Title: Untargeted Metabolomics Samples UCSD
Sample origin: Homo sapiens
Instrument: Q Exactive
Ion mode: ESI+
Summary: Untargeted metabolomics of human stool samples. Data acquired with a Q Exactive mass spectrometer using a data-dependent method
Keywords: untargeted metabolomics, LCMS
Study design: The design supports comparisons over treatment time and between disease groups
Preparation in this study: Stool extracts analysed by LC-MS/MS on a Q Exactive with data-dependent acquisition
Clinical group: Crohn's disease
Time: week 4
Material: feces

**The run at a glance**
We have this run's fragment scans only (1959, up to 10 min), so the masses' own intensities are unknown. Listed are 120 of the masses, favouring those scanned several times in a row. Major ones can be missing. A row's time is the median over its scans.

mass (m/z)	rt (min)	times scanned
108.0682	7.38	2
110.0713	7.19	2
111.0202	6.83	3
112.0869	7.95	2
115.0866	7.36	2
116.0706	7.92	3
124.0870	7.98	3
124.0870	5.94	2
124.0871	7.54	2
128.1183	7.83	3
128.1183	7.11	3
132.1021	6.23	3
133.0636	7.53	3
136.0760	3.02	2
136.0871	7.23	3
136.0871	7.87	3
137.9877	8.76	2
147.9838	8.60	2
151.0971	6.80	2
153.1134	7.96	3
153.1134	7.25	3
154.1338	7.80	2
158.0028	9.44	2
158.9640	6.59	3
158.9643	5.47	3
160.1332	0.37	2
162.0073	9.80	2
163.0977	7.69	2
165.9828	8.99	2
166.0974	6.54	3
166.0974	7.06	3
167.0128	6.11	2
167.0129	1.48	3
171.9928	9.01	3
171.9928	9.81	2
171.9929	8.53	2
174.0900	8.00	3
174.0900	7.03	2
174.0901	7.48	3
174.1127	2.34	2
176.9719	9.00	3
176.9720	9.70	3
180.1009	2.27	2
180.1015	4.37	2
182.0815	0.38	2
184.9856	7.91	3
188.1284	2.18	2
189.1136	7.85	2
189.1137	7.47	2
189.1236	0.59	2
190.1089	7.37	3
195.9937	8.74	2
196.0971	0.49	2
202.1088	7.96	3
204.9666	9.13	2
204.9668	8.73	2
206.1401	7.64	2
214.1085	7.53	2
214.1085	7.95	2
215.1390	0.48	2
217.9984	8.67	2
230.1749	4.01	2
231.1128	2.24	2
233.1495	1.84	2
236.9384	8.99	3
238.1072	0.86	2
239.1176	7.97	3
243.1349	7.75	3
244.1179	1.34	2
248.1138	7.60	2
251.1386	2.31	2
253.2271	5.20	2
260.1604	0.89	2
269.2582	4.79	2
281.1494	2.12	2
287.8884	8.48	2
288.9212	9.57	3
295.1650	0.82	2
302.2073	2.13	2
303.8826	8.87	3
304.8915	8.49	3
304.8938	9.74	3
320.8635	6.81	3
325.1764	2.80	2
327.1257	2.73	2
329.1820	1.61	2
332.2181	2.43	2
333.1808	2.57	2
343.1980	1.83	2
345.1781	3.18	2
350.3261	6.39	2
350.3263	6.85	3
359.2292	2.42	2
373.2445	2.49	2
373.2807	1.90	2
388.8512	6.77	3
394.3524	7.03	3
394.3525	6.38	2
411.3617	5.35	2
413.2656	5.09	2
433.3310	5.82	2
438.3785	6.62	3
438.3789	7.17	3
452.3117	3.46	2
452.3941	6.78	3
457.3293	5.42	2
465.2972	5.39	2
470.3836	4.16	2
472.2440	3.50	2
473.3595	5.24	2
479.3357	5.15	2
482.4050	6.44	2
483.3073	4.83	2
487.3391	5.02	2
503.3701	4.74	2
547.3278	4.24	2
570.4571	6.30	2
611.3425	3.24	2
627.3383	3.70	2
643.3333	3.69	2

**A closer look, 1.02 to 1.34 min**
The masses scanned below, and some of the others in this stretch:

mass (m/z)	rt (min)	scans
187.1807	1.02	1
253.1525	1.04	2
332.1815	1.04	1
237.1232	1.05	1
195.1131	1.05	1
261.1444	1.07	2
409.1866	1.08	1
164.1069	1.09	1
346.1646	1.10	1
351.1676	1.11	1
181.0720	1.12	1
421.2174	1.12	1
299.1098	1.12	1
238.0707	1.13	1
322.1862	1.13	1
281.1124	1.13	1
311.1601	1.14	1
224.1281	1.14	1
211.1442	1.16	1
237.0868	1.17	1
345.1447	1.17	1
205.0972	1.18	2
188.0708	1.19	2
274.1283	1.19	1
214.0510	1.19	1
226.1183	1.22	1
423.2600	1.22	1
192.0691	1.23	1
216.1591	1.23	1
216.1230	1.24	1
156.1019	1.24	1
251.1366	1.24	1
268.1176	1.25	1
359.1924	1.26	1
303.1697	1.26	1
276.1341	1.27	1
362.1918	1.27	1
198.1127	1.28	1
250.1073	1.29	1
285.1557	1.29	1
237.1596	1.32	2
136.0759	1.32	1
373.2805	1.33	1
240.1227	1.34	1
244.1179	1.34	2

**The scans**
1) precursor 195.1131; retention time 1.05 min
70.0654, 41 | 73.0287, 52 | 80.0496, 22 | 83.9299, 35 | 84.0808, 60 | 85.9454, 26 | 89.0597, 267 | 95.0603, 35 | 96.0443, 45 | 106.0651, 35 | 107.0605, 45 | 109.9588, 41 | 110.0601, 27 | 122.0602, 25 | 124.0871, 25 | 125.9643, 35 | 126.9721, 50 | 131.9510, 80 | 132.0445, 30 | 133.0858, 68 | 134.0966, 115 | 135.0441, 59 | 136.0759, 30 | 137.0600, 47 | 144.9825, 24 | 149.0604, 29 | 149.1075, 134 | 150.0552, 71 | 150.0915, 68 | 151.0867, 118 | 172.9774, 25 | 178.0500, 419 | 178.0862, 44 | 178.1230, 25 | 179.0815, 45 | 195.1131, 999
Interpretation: Mass differences fit NH3 to 178.0862, CH3NO to 150.0915, C2H7N to 150.0552, CH2O2 to 149.1075. Tentative composition C10H15N2O2+. A better scan would help confirm this. (p = 0.80)

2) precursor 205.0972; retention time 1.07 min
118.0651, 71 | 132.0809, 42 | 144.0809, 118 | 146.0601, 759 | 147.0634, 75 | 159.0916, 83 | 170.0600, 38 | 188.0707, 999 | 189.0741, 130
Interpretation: Assigned product ions: 188.0707 C11H10NO2+, 159.0916 C10H11N2+, 146.0601 C9H8NO+, 144.0809 C10H10N+, 132.0809 C9H10N+, 118.0651 C8H8N+. C11H12N2O2, seen as [M+H]+. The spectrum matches Tryptophan, NC(Cc1c[nH]c2ccccc12)C(=O)O (MSI level 2). Could also be O=C(O)CNCc1c[nH]c2ccccc12. Class: Organoheterocyclic compounds > Indoles and derivatives.

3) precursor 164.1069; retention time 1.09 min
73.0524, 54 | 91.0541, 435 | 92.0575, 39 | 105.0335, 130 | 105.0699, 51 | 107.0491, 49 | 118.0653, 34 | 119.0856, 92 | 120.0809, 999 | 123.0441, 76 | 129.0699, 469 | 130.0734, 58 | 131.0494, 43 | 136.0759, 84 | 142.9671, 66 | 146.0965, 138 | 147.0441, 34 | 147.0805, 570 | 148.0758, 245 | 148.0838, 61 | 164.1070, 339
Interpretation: Mass differences fit NH3 to 147.0805, H2O to 146.0965, H2O + NH3 to 129.0699, C3H9N to 105.0335. Fragments: 147.0805 C10H11O+, 129.0699 C10H9+, 120.0809 C8H10N+. [M+H]+ of C10H13NO, probably 3-amino-4-phenylbutan-2-one, CC(=O)C(N)Cc1ccccc1. (p = 0.74).
Candidates for C10H13NO [M+H]+, with the chance of each:
  0.74 3-amino-4-phenylbutan-2-one, CC(=O)C(N)Cc1ccccc1
  0.26 not listed

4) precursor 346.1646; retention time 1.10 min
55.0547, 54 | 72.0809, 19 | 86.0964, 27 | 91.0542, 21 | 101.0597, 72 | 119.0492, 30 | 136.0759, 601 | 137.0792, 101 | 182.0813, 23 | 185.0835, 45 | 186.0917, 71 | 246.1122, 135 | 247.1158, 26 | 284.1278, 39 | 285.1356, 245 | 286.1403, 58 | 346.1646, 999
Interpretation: Tentative composition C19H24NO5+. (p = 0.71)

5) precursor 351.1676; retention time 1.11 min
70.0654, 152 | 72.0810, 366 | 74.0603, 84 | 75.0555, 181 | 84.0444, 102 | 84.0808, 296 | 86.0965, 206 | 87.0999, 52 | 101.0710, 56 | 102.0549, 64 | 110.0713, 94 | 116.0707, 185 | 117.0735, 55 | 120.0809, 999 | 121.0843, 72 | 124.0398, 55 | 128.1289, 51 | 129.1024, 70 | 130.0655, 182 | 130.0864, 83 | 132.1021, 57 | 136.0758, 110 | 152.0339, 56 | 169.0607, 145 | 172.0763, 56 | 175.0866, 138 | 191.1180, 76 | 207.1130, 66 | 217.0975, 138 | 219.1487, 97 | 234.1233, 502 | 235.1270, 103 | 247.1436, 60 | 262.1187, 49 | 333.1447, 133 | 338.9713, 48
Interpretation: Fragments: 234.1233 C12H16N3O2+, 120.0809 C8H10N+, 84.0808 C5H10N+, 72.0810 C4H10N+. Tentatively Asn-Phe-Ala, CC(NC(=O)C(Cc1ccccc1)NC(=O)C(N)CC(N)=O)C(=O)O or a related isomer (C16H22N4O5, [M+H]+). (p = 0.51).
Candidates for C16H22N4O5 [M+H]+, with the chance of each:
  0.12 Asn-Phe-Ala, CC(NC(=O)C(Cc1ccccc1)NC(=O)C(N)CC(N)=O)C(=O)O
  0.88 not listed

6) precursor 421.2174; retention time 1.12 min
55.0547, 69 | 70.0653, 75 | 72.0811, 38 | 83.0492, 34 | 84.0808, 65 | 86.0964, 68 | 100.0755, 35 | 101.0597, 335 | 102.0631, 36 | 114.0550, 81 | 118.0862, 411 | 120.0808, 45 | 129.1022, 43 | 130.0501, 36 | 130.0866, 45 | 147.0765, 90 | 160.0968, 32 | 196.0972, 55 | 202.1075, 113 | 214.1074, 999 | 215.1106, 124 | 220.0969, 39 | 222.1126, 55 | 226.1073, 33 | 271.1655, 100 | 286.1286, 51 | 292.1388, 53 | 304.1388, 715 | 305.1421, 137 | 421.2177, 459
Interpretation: Tentative formulas, best first: C18H33N2O9+ 0.52. Under C18H33N2O9+: assigned ions: 304.1388 C13H22NO7+, 214.1074 C10H16NO4+. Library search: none.

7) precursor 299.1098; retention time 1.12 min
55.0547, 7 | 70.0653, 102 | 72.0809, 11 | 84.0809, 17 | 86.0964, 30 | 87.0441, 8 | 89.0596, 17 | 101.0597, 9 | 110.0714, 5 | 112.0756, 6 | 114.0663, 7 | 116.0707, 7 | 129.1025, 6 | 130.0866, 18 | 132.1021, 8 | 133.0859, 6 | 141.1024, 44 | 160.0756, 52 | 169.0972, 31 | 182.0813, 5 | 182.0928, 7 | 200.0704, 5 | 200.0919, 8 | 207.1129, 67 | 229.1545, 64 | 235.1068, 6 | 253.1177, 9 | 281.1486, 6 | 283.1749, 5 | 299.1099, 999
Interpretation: Small ions: 169.0972 C8H13N2O2+, 141.1024 C7H13N2O+, 89.0596 C4H9O2+, 86.0964 C5H12N+, 70.0653 C4H8N+. Possible markers: 89.0596 (polyethylene glycol unit), 86.0964 (leucine or isoleucine immonium), 70.0653 (proline immonium). No confident formula. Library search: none.

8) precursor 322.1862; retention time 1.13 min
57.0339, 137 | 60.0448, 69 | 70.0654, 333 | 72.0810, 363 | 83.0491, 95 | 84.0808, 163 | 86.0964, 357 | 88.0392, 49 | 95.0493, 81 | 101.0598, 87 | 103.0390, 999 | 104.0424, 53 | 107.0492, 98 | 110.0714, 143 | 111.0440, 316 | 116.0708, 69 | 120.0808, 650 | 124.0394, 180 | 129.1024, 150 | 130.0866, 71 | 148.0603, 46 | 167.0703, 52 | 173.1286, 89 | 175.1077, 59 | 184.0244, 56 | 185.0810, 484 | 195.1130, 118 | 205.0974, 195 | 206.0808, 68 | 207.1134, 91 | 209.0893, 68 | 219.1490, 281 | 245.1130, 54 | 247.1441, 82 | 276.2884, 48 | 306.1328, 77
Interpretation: Tentative composition C15H24N5O3+. This ion alone may not settle the call. (p = 0.58)

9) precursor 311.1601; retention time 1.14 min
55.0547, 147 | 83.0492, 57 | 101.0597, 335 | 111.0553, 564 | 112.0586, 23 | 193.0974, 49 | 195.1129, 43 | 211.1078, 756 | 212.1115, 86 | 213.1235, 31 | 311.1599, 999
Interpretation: Tentative composition C15H23N2O5+. This spectrum alone may not be enough to confirm it. (p = 0.73)

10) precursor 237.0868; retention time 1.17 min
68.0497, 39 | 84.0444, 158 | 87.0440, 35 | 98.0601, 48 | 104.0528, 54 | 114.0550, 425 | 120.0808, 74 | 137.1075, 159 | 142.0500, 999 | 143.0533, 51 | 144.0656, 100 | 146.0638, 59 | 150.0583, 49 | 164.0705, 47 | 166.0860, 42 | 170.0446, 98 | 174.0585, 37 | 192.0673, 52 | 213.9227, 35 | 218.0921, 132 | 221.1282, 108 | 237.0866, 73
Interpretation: Fragments: 142.0500 C6H8NO3+, 137.1075 C8H13N2+, 114.0550 C5H8NO2+, 84.0444 C4H6NO+. Likely formula C11H12N2O4 ([M+H]+, ion C11H13N2O4+). (p = 0.77).
Candidates for C11H12N2O4 [M+H]+, with the chance of each:
  0.16 O=C(CN1C(=O)CCC1C(=O)O)c1ccc[nH]1 (in silico)
  0.84 not listed

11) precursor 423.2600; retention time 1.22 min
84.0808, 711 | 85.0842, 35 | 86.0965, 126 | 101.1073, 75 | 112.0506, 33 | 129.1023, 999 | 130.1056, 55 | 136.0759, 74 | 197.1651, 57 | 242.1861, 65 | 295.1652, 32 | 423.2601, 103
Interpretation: Assigned ions: 129.1023 C6H13N2O+, 101.1073 C5H13N2+, 86.0965 C5H12N+, 84.0808 C5H10N+. Tentatively Lys-Leu-Tyr, CC(C)CC(NC(=O)C(N)CCCCN)C(=O)NC(Cc1ccc(O)cc1)C(=O)O or a related isomer (C21H34N4O5, [M+H]+). (p = 0.53). Likely class: Polypeptides.
Candidates for C21H34N4O5 [M+H]+, with the chance of each:
  0.24 Lys-Leu-Tyr, CC(C)CC(NC(=O)C(N)CCCCN)C(=O)NC(Cc1ccc(O)cc1)C(=O)O
  0.13 Lys-Ile-Tyr, CCC(C)C(NC(=O)C(N)CCCCN)C(=O)NC(Cc1ccc(O)cc1)C(=O)O
  0.11 Leu-Lys-Tyr, CC(C)CC(N)C(=O)NC(CCCCN)C(=O)NC(Cc1ccc(O)cc1)C(=O)O
  0.52 not listed

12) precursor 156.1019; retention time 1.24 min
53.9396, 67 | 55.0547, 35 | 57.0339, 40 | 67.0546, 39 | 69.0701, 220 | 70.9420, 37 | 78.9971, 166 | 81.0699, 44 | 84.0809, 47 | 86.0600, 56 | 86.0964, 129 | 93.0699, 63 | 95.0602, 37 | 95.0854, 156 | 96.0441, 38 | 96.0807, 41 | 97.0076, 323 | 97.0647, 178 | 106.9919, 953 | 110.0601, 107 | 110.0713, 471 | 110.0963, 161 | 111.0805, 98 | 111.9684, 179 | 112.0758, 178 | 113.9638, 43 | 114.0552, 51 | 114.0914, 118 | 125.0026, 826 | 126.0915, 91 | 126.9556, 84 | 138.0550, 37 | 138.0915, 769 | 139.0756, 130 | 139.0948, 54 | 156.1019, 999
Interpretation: Mass differences fit NH3 to 139.0756, H2O to 138.0915, C2H2O to 114.0914, CH2O2 to 110.0963. Assigned ions: 138.0915 C8H12NO+, 97.0647 C6H9O+, 69.0701 C5H9+. Likely formula C8H13NO2 ([M+H]+, ion C8H14NO2+).

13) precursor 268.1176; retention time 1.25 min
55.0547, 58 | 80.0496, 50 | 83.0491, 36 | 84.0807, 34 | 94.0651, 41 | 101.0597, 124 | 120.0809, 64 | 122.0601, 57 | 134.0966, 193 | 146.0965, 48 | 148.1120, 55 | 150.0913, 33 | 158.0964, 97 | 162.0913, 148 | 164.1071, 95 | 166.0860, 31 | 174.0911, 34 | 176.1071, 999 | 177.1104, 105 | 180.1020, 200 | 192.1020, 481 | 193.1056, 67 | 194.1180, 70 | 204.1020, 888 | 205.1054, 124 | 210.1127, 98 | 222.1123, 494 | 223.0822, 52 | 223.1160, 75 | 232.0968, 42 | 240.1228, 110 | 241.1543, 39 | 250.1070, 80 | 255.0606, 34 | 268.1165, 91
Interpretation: Assigned ions: 222.1123 C12H16NO3+, 204.1020 C12H14NO2+, 192.1020 C11H14NO2+, 180.1020 C10H14NO2+, 176.1071 C11H14NO+, 134.0966 C9H12N+. The ion is C13H18NO5+. (p = 0.99)

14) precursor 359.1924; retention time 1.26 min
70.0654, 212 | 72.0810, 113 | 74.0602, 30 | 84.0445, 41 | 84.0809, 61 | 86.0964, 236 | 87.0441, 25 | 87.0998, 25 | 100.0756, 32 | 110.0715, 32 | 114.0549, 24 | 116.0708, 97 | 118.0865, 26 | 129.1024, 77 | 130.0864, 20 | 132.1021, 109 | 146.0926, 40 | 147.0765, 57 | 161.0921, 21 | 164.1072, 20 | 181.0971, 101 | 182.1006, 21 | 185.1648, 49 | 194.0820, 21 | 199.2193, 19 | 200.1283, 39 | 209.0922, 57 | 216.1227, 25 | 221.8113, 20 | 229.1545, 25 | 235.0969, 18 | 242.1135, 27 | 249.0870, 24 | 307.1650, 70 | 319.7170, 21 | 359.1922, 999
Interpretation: Tentative formulas, best first: C15H27N4O6+ 0.62. If right, neutral C15H26N4O6, [M+H]+. Under C15H27N4O6+: fragment formulas: 86.0964 C5H12N+, 72.0810 C4H10N+, 70.0654 C4H8N+. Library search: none.

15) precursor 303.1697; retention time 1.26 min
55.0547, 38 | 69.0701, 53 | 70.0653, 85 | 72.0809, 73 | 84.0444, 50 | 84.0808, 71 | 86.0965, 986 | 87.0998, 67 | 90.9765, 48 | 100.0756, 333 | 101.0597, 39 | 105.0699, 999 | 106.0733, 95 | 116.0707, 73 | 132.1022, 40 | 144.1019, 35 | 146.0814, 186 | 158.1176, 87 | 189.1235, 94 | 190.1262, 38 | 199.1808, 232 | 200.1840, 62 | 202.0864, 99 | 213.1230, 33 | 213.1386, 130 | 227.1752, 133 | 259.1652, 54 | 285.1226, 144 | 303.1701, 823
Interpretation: Assigned product ions: 105.0699 C8H9+, 100.0756 C5H10NO+, 86.0965 C5H12N+. Tentative composition C17H23N2O3+. (p = 0.51)

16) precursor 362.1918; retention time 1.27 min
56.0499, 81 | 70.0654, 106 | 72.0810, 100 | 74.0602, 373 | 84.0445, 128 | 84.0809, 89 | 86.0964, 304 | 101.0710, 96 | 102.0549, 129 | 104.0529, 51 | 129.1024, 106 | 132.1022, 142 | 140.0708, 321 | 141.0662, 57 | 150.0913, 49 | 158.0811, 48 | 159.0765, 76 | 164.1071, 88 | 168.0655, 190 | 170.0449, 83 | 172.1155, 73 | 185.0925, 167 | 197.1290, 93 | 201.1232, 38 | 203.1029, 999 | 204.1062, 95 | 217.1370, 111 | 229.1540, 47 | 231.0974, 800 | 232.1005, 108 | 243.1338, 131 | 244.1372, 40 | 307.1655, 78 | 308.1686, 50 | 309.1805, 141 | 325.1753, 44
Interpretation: Fragment formulas: 231.0974 C9H15N2O5+, 203.1029 C8H15N2O4+, 74.0602 C3H8NO+. Likely formula C15H27N3O7 ([M+H]+, ion C15H28N3O7+). (p = 0.96). Likely class: Polypeptides.
Candidates for C15H27N3O7 [M+H]+, with the chance of each:
  0.25 Thr-Glu-Leu, CC(C)CC(NC(=O)C(CCC(=O)O)NC(=O)C(N)C(C)O)C(=O)O
  0.09 Thr-Glu-Ile, CCC(C)C(NC(=O)C(CCC(=O)O)NC(=O)C(N)C(C)O)C(=O)O
  0.66 not listed

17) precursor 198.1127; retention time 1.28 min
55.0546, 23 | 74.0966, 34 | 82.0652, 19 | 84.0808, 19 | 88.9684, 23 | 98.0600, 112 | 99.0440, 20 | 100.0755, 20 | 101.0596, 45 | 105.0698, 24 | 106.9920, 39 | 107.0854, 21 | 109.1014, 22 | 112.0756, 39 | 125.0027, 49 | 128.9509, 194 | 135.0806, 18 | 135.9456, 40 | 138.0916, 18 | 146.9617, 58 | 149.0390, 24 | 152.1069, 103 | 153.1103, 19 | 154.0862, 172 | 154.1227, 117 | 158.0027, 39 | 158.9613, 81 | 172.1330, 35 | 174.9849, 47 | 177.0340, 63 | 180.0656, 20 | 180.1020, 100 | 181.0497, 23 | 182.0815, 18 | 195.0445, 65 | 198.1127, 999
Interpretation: Mass differences fit H2O to 180.1020, CO2 to 154.1227, CH2O2 to 152.1069. Tentative composition C10H16NO3+. This ion alone may not settle the call. (p = 0.76)

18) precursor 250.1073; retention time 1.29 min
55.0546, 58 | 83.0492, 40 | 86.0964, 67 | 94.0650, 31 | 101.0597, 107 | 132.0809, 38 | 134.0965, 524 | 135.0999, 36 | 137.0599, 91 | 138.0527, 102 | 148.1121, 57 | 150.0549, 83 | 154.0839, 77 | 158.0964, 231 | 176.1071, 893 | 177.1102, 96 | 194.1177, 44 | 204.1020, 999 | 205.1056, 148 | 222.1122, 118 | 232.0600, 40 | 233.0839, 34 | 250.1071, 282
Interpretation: Assigned product ions: 204.1020 C12H14NO2+, 176.1071 C11H14NO+, 134.0965 C9H12N+. The ion is C13H16NO4+. (p = 1.00)

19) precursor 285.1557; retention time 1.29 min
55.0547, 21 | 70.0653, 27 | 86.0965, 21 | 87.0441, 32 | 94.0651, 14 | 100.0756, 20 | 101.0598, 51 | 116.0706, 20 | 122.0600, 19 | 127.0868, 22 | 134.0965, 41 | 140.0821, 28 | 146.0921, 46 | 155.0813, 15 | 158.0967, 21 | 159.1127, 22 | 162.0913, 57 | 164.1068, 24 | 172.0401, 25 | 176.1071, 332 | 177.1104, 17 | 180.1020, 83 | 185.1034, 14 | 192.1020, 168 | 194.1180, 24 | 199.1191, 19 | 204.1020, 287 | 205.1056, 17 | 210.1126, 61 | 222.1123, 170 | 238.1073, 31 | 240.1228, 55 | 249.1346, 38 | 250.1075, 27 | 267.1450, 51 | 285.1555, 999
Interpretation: Mass differences fit H2O to 267.1450, 2 H2O to 249.1346. Tentative composition C12H21N4O4+. This spectrum alone may not be enough to confirm it. (p = 0.67)

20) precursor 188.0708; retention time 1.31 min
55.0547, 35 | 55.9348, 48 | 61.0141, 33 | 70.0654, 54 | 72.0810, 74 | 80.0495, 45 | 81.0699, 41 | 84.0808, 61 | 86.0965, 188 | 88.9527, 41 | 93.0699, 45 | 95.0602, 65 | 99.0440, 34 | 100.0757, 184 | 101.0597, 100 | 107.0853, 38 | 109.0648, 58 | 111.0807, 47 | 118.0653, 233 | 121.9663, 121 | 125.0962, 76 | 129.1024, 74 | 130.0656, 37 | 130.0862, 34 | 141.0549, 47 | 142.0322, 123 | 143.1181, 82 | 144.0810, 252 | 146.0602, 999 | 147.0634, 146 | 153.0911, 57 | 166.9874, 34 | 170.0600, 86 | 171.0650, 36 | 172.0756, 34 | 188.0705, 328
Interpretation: This mass peaks at the same time as that of scan 2, and the two masses fit one molecule, C11H12N2O2, as [M+H]+ there and [M+H-NH3]+ here. The ion is then C11H10NO2+.

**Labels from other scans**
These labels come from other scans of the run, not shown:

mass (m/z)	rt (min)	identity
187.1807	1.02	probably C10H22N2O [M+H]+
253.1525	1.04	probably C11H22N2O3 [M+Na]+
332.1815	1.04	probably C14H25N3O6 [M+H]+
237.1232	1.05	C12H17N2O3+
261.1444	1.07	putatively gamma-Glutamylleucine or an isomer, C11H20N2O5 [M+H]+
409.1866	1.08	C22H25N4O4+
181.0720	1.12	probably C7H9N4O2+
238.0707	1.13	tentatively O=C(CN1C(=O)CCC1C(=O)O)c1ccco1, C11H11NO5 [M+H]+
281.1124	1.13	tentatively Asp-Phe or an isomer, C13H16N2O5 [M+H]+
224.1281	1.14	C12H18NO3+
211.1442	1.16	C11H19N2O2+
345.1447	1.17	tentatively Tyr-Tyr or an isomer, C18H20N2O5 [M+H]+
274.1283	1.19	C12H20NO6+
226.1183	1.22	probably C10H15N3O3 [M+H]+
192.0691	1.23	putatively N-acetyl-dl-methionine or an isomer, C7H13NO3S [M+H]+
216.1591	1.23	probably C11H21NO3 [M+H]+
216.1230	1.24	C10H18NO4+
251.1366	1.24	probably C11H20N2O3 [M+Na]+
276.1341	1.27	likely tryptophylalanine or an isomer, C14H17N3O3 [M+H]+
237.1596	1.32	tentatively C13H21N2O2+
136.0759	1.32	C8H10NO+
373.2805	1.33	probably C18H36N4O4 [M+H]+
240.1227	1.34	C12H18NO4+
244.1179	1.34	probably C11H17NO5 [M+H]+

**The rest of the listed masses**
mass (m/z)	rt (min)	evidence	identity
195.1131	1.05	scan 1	tentatively C10H15N2O2+
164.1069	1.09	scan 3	likely 3-amino-4-phenylbutan-2-one, C10H13NO [M+H]+
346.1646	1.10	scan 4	tentatively C19H24NO5+
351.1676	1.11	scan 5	tentatively Asn-Phe-Ala or an isomer, C16H22N4O5 [M+H]+
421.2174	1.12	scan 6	unknown
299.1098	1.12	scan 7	unknown
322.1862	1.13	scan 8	tentatively C15H24N5O3+
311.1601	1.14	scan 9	tentatively C15H23N2O5+
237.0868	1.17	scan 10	probably C11H12N2O4 [M+H]+
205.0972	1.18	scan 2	putatively Tryptophan or an isomer, C11H12N2O2 [M+H]+
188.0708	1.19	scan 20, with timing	probably [M+H-NH3]+ of the molecule that gives 205.0972 (putatively Tryptophan or an isomer)
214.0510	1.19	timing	probably [M+Na]+ of the molecule that gives 192.0691 (putatively N-acetyl-dl-methionine or an isomer)
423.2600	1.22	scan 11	tentatively Lys-Leu-Tyr or an isomer, C21H34N4O5 [M+H]+
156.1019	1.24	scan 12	probably C8H13NO2 [M+H]+
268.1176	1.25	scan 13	C13H18NO5+
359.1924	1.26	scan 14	unknown
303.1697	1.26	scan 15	tentatively C17H23N2O3+
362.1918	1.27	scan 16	probably C15H27N3O7 [M+H]+
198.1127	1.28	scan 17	tentatively C10H16NO3+
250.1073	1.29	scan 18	C13H16NO4+
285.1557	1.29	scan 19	tentatively C12H21N4O4+

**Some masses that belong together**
- At 1.18 min, 2 masses probably come from one molecule, putatively Tryptophan or an isomer (C11H12N2O2): 205.0972 [M+H]+ and 188.0708 [M+H-NH3]+.
- At 1.23 min, 2 masses probably come from one molecule, putatively N-acetyl-dl-methionine or an isomer (C7H13NO3S): 192.0691 [M+H]+ and 214.0510 [M+Na]+.